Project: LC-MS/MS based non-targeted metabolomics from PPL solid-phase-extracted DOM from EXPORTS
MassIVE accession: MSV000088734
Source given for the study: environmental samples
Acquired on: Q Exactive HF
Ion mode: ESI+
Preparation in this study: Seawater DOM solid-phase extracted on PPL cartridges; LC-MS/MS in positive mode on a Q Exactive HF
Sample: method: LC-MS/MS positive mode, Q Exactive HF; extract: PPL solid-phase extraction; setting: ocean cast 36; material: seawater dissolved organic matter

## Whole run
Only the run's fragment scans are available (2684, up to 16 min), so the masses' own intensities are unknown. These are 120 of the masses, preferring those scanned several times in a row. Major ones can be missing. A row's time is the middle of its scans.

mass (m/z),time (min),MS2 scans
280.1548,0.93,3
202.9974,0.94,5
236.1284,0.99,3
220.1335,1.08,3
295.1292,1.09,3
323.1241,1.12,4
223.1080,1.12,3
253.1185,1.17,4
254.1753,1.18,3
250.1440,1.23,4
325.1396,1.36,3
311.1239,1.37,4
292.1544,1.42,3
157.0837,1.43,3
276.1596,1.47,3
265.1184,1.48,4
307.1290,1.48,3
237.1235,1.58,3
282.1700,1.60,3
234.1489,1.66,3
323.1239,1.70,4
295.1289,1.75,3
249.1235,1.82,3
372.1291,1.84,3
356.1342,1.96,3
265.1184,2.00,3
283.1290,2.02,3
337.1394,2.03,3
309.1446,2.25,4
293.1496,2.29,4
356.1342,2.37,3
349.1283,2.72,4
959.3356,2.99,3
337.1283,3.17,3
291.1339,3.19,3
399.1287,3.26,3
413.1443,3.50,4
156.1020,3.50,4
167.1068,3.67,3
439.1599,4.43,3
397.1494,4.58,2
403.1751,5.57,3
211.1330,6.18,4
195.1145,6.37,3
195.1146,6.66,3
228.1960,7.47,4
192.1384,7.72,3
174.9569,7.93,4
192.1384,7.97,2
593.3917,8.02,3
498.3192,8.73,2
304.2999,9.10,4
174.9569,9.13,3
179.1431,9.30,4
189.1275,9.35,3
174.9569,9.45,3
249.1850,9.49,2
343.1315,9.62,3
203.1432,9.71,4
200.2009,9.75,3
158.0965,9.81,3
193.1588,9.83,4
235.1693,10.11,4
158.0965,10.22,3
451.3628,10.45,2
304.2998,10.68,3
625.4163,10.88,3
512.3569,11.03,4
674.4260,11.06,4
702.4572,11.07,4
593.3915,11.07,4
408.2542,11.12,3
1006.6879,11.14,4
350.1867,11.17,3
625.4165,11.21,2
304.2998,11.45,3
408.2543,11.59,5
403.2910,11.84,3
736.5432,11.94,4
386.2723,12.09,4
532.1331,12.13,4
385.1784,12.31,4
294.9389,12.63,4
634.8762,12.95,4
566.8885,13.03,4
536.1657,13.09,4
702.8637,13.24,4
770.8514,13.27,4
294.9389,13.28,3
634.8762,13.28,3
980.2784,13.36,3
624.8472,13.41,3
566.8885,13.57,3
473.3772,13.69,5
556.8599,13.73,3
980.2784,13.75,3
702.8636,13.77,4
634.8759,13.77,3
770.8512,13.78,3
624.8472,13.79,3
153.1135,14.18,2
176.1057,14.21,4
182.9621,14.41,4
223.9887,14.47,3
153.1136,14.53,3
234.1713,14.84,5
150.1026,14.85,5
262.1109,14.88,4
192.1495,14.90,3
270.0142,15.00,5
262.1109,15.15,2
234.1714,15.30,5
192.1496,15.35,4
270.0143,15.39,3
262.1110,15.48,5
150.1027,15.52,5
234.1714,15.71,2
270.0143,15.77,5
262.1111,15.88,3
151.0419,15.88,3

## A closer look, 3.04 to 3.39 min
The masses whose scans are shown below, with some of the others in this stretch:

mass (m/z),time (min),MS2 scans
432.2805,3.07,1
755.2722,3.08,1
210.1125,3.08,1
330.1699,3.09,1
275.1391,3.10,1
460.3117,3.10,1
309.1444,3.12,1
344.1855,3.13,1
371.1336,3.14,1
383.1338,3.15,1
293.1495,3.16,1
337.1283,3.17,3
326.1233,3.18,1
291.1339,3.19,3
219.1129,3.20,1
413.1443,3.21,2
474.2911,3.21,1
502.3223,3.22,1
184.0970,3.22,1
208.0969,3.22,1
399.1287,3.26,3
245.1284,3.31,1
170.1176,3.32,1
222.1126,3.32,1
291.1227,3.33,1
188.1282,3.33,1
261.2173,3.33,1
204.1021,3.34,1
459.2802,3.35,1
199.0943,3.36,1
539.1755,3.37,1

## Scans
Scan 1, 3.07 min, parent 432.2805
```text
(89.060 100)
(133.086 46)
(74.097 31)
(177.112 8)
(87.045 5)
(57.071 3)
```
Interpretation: Ion formula C18H42NO10+; adduct and structure open. Estimated probability 1.00. Likely class: Organooxygen compounds.
Annotated peaks: 87.045 C4H7O2+; 89.060 C4H9O2+; 133.086 C6H13O3+; 177.112 C8H17O4+

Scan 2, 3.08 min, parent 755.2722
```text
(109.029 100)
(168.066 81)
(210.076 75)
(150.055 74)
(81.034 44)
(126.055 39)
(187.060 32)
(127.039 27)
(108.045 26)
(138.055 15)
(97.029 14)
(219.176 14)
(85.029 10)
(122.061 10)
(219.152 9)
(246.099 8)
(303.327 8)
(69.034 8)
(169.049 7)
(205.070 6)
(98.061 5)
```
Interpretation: Tentative composition C30H47N2O20+. Estimated probability 0.55.
Annotated peaks: 69.034 C4H5O+; 81.034 C5H5O+; 85.029 C4H5O2+; 97.029 C5H5O2+; 98.061 C5H8NO+; 108.045 C6H6NO+; 109.029 C6H5O2+; 122.061 C7H8NO+; 126.055 C6H8NO2+; 127.039 C6H7O3+; 138.055 C7H8NO2+; 150.055 C8H8NO2+; 168.066 C8H10NO3+; 169.049 C8H9O4+; 187.060 C8H11O5+; 205.070 C8H13O6+; 210.076 C10H12NO4+

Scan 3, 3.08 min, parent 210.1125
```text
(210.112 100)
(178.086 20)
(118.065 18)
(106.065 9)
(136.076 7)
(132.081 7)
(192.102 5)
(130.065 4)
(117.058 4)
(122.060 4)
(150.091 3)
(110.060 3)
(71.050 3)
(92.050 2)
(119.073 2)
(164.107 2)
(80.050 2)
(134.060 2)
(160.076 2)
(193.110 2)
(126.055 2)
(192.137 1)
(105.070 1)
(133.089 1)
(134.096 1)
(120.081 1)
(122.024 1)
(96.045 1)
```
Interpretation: Ion C11H16NO3+, likely [M+H]+ of C11H15NO3; structure open. Estimated probability 0.73.
Structure candidates for C11H15NO3 [M+H]+, most likely first: methyl 5-(1-oxidopyridin-1-ium-3-yl)pentanoate, COC(=O)CCCCc1ccc[n+]([O-])c1 30%; other 70%
Annotated peaks: 71.050 C4H7O+; 80.050 C5H6N+; 92.050 C6H6N+; 96.045 C5H6NO+; 105.070 C8H9+; 106.065 C7H8N+; 110.060 C6H8NO+; 117.058 C8H7N+•; 118.065 C8H8N+ (C3H8O3 lost); 119.073 C8H9N+•; 120.081 C8H10N+ (C3H6O3 lost); 122.024 C6H4NO2+ (C5H12O lost); 122.060 C7H8NO+ (C4H8O2 lost); 126.055 C6H8NO2+ (C5H8O lost); 130.065 C9H8N+; 132.081 C9H10N+ (C2H6O3 lost); 134.060 C8H8NO+ (C3H8O2 lost); 134.096 C9H12N+ (C2H4O3 lost); 136.076 C8H10NO+ (C3H6O2 lost); 150.091 C9H12NO+ (C2H4O2 lost); 160.076 C10H10NO+; 164.107 C10H14NO+ (CH2O2 lost); 178.086 C10H12NO2+ (CH4O lost); 192.102 C11H14NO2+ (H2O lost); 210.112 precursor

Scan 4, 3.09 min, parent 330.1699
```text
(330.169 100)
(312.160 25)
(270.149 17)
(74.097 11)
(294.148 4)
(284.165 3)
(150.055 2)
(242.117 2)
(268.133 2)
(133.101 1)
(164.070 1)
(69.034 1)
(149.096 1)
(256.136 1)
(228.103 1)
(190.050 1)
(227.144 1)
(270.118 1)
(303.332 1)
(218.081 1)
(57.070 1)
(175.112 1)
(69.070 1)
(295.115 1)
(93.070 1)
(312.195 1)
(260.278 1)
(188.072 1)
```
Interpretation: Ion formula C19H24NO4+; adduct and structure open. Estimated probability 1.00.
Annotated peaks: 57.070 C4H9+; 69.034 C4H5O+; 74.097 C4H12N+; 133.101 C10H13+; 149.096 C10H13O+; 150.055 C8H8NO2+; 164.070 C9H10NO2+; 190.050 C10H8NO3+; 218.081 C12H12NO3+; 227.144 C16H19O+; 228.103 C14H14NO2+; 242.117 C15H16NO2+ (C4H8O2 lost); 268.133 C17H18NO2+ (C2H6O2 lost); 270.149 C17H20NO2+ (C2H4O2 lost); 284.165 C18H22NO2+ (CH2O2 lost); 312.160 C19H22NO3+ (H2O lost); 330.169 precursor

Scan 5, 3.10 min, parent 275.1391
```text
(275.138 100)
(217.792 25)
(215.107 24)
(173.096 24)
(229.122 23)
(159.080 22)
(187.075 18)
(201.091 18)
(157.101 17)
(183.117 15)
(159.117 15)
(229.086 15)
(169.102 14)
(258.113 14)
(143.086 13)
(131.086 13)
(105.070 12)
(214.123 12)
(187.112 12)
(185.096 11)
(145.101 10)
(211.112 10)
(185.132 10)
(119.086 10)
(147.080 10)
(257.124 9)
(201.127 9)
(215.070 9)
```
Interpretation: Ion formula C15H19N2O3+; adduct and structure open. This scan alone may not settle the call. Estimated probability 0.95.
Annotated peaks: 105.070 C8H9+; 119.086 C9H11+; 131.086 C10H11+; 143.086 C11H11+; 145.101 C11H13+; 147.080 C10H11O+; 157.101 C12H13+; 159.080 C11H11O+; 159.117 C12H15+; 169.102 C13H13+; 173.096 C12H13O+; 183.117 C14H15+ (CH4N2O3 lost); 185.096 C13H13O+ (C2H6N2O2 lost); 185.132 C14H17+ (CH2N2O3 lost); 187.075 C12H11O2+ (C3H8N2O lost); 187.112 C13H15O+ (C2H4N2O2 lost); 201.091 C13H13O2+ (C2H6N2O lost); 214.123 C14H16NO+ (CH3NO2 lost); 215.070 C13H11O3+ (C2H8N2 lost); 215.107 C14H15O2+ (CH4N2O lost); 229.086 C14H13O3+ (CH6N2 lost); 258.113 C15H16NO3+ (NH3 lost); 275.138 precursor

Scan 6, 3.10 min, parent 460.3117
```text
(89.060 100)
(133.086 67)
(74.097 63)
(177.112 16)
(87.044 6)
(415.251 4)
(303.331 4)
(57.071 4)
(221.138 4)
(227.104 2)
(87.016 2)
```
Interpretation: Tentative composition C20H46NO10+. Estimated probability 0.57.
Annotated peaks: 87.044 C4H7O2+; 89.060 C4H9O2+; 133.086 C6H13O3+; 177.112 C8H17O4+

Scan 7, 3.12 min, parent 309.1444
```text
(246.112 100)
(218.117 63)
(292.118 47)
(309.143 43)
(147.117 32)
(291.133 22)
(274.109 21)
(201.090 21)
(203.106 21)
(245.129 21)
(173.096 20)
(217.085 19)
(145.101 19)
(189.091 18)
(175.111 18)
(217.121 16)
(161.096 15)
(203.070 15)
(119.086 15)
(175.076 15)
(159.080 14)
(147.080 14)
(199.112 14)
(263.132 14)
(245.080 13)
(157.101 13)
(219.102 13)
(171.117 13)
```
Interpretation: Ion formula C15H21N2O5+; adduct and structure open. Estimated probability 0.99.
Annotated peaks: 119.086 C9H11+; 145.101 C11H13+; 147.080 C10H11O+; 147.117 C11H15+; 157.101 C12H13+; 159.080 C11H11O+; 171.117 C13H15+; 173.096 C12H13O+; 175.076 C11H11O2+; 175.111 C12H15O+; 199.112 C14H15O+; 203.070 C12H11O3+; 218.117 C13H16NO2+ (C2H5NO3 lost); 219.102 C13H15O3+ (C2H6N2O2 lost); 245.129 C14H17N2O2+ (CH2O2 + H2O lost); 246.112 C14H16NO3+ (CH5NO2 lost); 274.109 C15H16NO4+ (H2O + NH3 lost); 309.143 precursor

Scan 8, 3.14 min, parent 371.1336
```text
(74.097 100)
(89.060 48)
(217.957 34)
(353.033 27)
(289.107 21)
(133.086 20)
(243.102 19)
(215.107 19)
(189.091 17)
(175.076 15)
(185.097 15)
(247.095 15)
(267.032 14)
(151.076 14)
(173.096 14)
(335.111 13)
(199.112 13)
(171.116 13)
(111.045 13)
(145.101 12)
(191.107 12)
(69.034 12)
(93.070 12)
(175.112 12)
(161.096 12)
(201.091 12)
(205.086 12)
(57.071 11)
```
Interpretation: Tentative composition C17H23O9+. Estimated probability 0.58.
Annotated peaks: 57.071 C4H9+; 69.034 C4H5O+; 89.060 C4H9O2+; 93.070 C7H9+; 111.045 C6H7O2+; 133.086 C6H13O3+; 145.101 C11H13+; 151.076 C9H11O2+; 161.096 C11H13O+; 171.116 C13H15+; 173.096 C12H13O+; 175.076 C11H11O2+; 175.112 C12H15O+; 185.097 C13H13O+; 189.091 C12H13O2+; 191.107 C12H15O2+; 199.112 C14H15O+; 201.091 C13H13O2+; 205.086 C12H13O3+; 215.107 C14H15O2+; 243.102 C15H15O3+; 289.107 C16H17O5+

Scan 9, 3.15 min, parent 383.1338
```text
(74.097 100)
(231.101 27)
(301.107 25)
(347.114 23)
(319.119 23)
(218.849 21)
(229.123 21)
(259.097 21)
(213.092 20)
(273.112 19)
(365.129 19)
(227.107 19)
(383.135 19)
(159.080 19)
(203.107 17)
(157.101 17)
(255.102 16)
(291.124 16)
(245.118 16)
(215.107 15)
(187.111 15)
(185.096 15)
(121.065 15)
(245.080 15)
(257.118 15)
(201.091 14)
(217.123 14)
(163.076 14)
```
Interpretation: Ion C18H23O9+, likely [M+H]+ of C18H22O9; structure open. Estimated probability 0.94.
Annotated peaks: 121.065 C8H9O+; 157.101 C12H13+; 159.080 C11H11O+; 163.076 C10H11O2+; 185.096 C13H13O+; 187.111 C13H15O+; 203.107 C13H15O2+; 213.092 C14H13O2+; 215.107 C14H15O2+; 217.123 C14H17O2+; 227.107 C15H15O2+; 229.123 C15H17O2+; 245.118 C15H17O3+; 255.102 C16H15O3+; 257.118 C16H17O3+; 259.097 C15H15O4+; 291.124 C16H19O5+ (C2H4O4 lost); 319.119 C17H19O6+ (CH2O2 + H2O lost); 347.114 C18H19O7+ (2 H2O lost); 383.135 precursor

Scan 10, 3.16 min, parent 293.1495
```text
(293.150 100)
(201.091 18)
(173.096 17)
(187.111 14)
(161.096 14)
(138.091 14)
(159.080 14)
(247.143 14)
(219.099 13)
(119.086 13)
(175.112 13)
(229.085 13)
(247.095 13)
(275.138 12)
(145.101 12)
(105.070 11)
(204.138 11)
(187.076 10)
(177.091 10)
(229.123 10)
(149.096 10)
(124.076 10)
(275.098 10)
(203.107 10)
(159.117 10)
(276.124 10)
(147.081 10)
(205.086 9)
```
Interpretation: Tentative composition C15H21N2O4+. This scan alone may not settle the call. Estimated probability 0.82.
Annotated peaks: 105.070 C8H9+; 119.086 C9H11+; 124.076 C7H10NO+; 138.091 C8H12NO+; 145.101 C11H13+; 147.081 C10H11O+; 149.096 C10H13O+; 159.080 C11H11O+; 159.117 C12H15+; 161.096 C11H13O+; 173.096 C12H13O+; 175.112 C12H15O+; 177.091 C11H13O2+; 187.076 C12H11O2+; 203.107 C13H15O2+ (C2H6N2O2 lost); 204.138 C13H18NO+ (C2H3NO3 lost); 205.086 C12H13O3+ (C3H8N2O lost); 276.124 C15H18NO4+ (NH3 lost); 293.150 precursor

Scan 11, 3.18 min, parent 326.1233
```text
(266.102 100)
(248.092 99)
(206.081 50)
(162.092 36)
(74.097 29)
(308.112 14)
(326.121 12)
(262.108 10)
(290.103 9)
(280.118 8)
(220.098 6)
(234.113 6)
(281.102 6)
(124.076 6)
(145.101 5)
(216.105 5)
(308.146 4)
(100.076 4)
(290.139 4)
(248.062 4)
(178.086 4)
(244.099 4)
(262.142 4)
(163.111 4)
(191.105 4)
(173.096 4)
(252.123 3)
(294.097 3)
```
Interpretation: Ion C15H20NO7+, likely [M+H]+ of C15H19NO7; structure open. Estimated probability 0.85.
Annotated peaks: 74.097 C4H12N+; 100.076 C5H10NO+; 124.076 C7H10NO+; 145.101 C11H13+; 162.092 C10H12NO+; 206.081 C11H12NO3+; 220.098 C12H14NO3+; 234.113 C13H16NO3+ (C2H4O4 lost); 248.092 C13H14NO4+ (C2H6O3 lost); 262.108 C14H16NO4+ (CH2O2 + H2O lost); 266.102 C13H16NO5+ (C2H4O2 lost); 290.103 C15H16NO5+ (2 H2O lost); 326.121 precursor

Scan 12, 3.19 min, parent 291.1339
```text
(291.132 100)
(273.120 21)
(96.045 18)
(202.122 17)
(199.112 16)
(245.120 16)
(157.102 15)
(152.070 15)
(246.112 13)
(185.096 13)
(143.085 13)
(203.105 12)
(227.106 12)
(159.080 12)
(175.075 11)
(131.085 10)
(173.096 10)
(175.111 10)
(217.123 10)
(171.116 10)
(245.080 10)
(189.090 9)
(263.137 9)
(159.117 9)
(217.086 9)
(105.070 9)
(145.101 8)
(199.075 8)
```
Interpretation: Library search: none. No confident formula. Neutral losses: CH3NO to 246.112. Fragments with one fitting formula: 157.102 C12H13+, 105.070 C8H9+, 96.045 C5H6NO+.

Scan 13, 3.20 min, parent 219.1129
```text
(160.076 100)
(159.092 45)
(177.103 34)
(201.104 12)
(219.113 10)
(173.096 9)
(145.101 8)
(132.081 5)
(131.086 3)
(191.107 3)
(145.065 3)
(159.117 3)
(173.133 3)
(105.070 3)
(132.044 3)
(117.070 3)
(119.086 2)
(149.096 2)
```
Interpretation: [M+H]+ of C12H14N2O2; a weak lead is N-Acetylserotonin, CC(=O)NCCc1c[nH]c2ccc(O)cc12 or something close to it. Estimated probability 0.53.
Structure candidates for C12H14N2O2 [M+H]+, most likely first: N-Acetylserotonin, CC(=O)NCCc1c[nH]c2ccc(O)cc12 10%; N-[2-(2-oxo-1,3-dihydroindol-3-yl)ethyl]acetamide, CC(=O)NCCC1C(=O)Nc2ccccc21 9%; 1-acetyl-1,2,3,3a,8,8ahexahydropyrrolo[2,3-b]indol-3a-ol, CC(=O)N1CCC2(O)c3ccccc3NC12 4%; other 77%
Annotated peaks: 132.081 C9H10N+ (C3H5NO2 lost); 145.101 C11H13+ (CH2N2O2 lost); 159.092 C10H11N2+ (C2H4O2 lost); 160.076 C10H10NO+ (C2H5NO lost); 177.103 C10H13N2O+ (C2H2O lost); 201.104 C12H13N2O+ (H2O lost); 219.113 precursor

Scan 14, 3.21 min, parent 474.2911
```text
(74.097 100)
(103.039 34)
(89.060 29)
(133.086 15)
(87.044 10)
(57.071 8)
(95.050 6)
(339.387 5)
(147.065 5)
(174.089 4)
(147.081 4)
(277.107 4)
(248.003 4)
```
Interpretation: Tentative composition C20H44NO11+. Estimated probability 0.82.
Annotated peaks: 57.071 C4H9+; 87.044 C4H7O2+; 89.060 C4H9O2+; 95.050 C6H7O+; 103.039 C4H7O3+; 133.086 C6H13O3+; 147.065 C6H11O4+; 147.081 C10H11O+

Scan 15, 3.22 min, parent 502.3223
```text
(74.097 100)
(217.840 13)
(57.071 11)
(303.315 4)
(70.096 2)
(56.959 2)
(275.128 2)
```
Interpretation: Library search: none. Formula candidates: C22H48NO11+, score 0.43. Fragments with one fitting formula: 74.097 C4H12N+.

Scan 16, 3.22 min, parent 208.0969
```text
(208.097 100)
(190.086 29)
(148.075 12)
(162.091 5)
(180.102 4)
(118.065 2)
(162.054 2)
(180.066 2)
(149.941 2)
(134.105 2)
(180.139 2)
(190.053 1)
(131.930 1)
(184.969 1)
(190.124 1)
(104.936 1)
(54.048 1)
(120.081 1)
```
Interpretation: Ion formula C11H14NO3+; adduct and structure open. Estimated probability 1.00.
Annotated peaks: 118.065 C8H8N+ (C3H6O3 lost); 148.075 C9H10NO+ (C2H4O2 lost); 162.091 C10H12NO+ (CH2O2 lost); 180.066 C9H10NO3+ (C2H4 lost); 180.102 C10H14NO2+ (CO lost); 190.086 C11H12NO2+ (H2O lost); 208.097 precursor

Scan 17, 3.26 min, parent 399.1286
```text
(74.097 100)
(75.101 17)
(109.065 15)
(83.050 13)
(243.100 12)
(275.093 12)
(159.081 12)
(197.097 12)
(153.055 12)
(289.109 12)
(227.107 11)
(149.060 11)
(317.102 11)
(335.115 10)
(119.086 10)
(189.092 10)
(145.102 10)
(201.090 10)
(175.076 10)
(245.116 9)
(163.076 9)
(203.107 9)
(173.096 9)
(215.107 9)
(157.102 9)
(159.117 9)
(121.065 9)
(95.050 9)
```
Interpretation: Tentative composition C18H23O10+. This scan alone may not settle the call.

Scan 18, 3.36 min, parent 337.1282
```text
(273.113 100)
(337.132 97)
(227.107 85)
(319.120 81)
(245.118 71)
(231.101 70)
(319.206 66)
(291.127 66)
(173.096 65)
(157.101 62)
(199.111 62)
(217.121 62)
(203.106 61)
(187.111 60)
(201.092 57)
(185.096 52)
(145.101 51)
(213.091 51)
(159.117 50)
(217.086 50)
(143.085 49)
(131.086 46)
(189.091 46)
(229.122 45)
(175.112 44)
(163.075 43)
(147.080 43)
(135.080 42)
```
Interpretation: Ion C17H21O7+, likely [M+H]+ of C17H20O7; structure open. Estimated probability 0.84.
Annotated peaks: 131.086 C10H11+; 135.080 C9H11O+; 143.085 C11H11+; 145.101 C11H13+; 147.080 C10H11O+; 157.101 C12H13+; 159.117 C12H15+; 163.075 C10H11O2+; 173.096 C12H13O+; 175.112 C12H15O+; 185.096 C13H13O+; 187.111 C13H15O+; 189.091 C12H13O2+; 201.092 C13H13O2+; 203.106 C13H15O2+; 213.091 C14H13O2+; 217.086 C13H13O3+; 227.107 C15H15O2+; 229.122 C15H17O2+; 231.101 C14H15O3+; 245.118 C15H17O3+ (C2H4O4 lost); 273.113 C16H17O4+ (CH2O2 + H2O lost); 337.132 precursor

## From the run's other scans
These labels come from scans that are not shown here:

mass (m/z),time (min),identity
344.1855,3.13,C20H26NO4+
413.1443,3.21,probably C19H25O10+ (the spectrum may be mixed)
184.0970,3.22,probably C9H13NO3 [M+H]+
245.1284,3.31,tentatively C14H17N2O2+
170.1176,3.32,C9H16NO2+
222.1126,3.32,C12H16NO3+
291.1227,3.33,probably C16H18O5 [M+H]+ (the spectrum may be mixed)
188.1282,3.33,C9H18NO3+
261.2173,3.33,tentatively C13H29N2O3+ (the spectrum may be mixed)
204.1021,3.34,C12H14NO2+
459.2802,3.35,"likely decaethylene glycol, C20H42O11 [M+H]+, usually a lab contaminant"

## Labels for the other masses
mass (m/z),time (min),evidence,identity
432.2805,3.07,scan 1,C18H42NO10+
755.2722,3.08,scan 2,tentatively C30H47N2O20+
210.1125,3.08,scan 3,probably C11H15NO3 [M+H]+
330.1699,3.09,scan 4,C19H24NO4+
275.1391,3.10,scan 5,probably C15H19N2O3+
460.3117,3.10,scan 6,"tentatively C20H46NO10+, in a PEG-type series, so probably a contaminant"
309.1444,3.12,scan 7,C15H21N2O5+
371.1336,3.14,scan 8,tentatively C17H23O9+
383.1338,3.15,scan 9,probably C18H22O9 [M+H]+
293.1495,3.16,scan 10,tentatively C15H21N2O4+
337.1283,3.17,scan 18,probably C17H20O7 [M+H]+
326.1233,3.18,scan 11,probably C15H19NO7 [M+H]+
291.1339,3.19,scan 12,not assigned
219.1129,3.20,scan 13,"tentatively N-Acetylserotonin or an isomer, C12H14N2O2 [M+H]+"
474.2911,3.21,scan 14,tentatively C20H44NO11+
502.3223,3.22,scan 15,not assigned
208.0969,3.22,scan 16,C11H14NO3+
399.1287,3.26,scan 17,tentatively C18H23O10+
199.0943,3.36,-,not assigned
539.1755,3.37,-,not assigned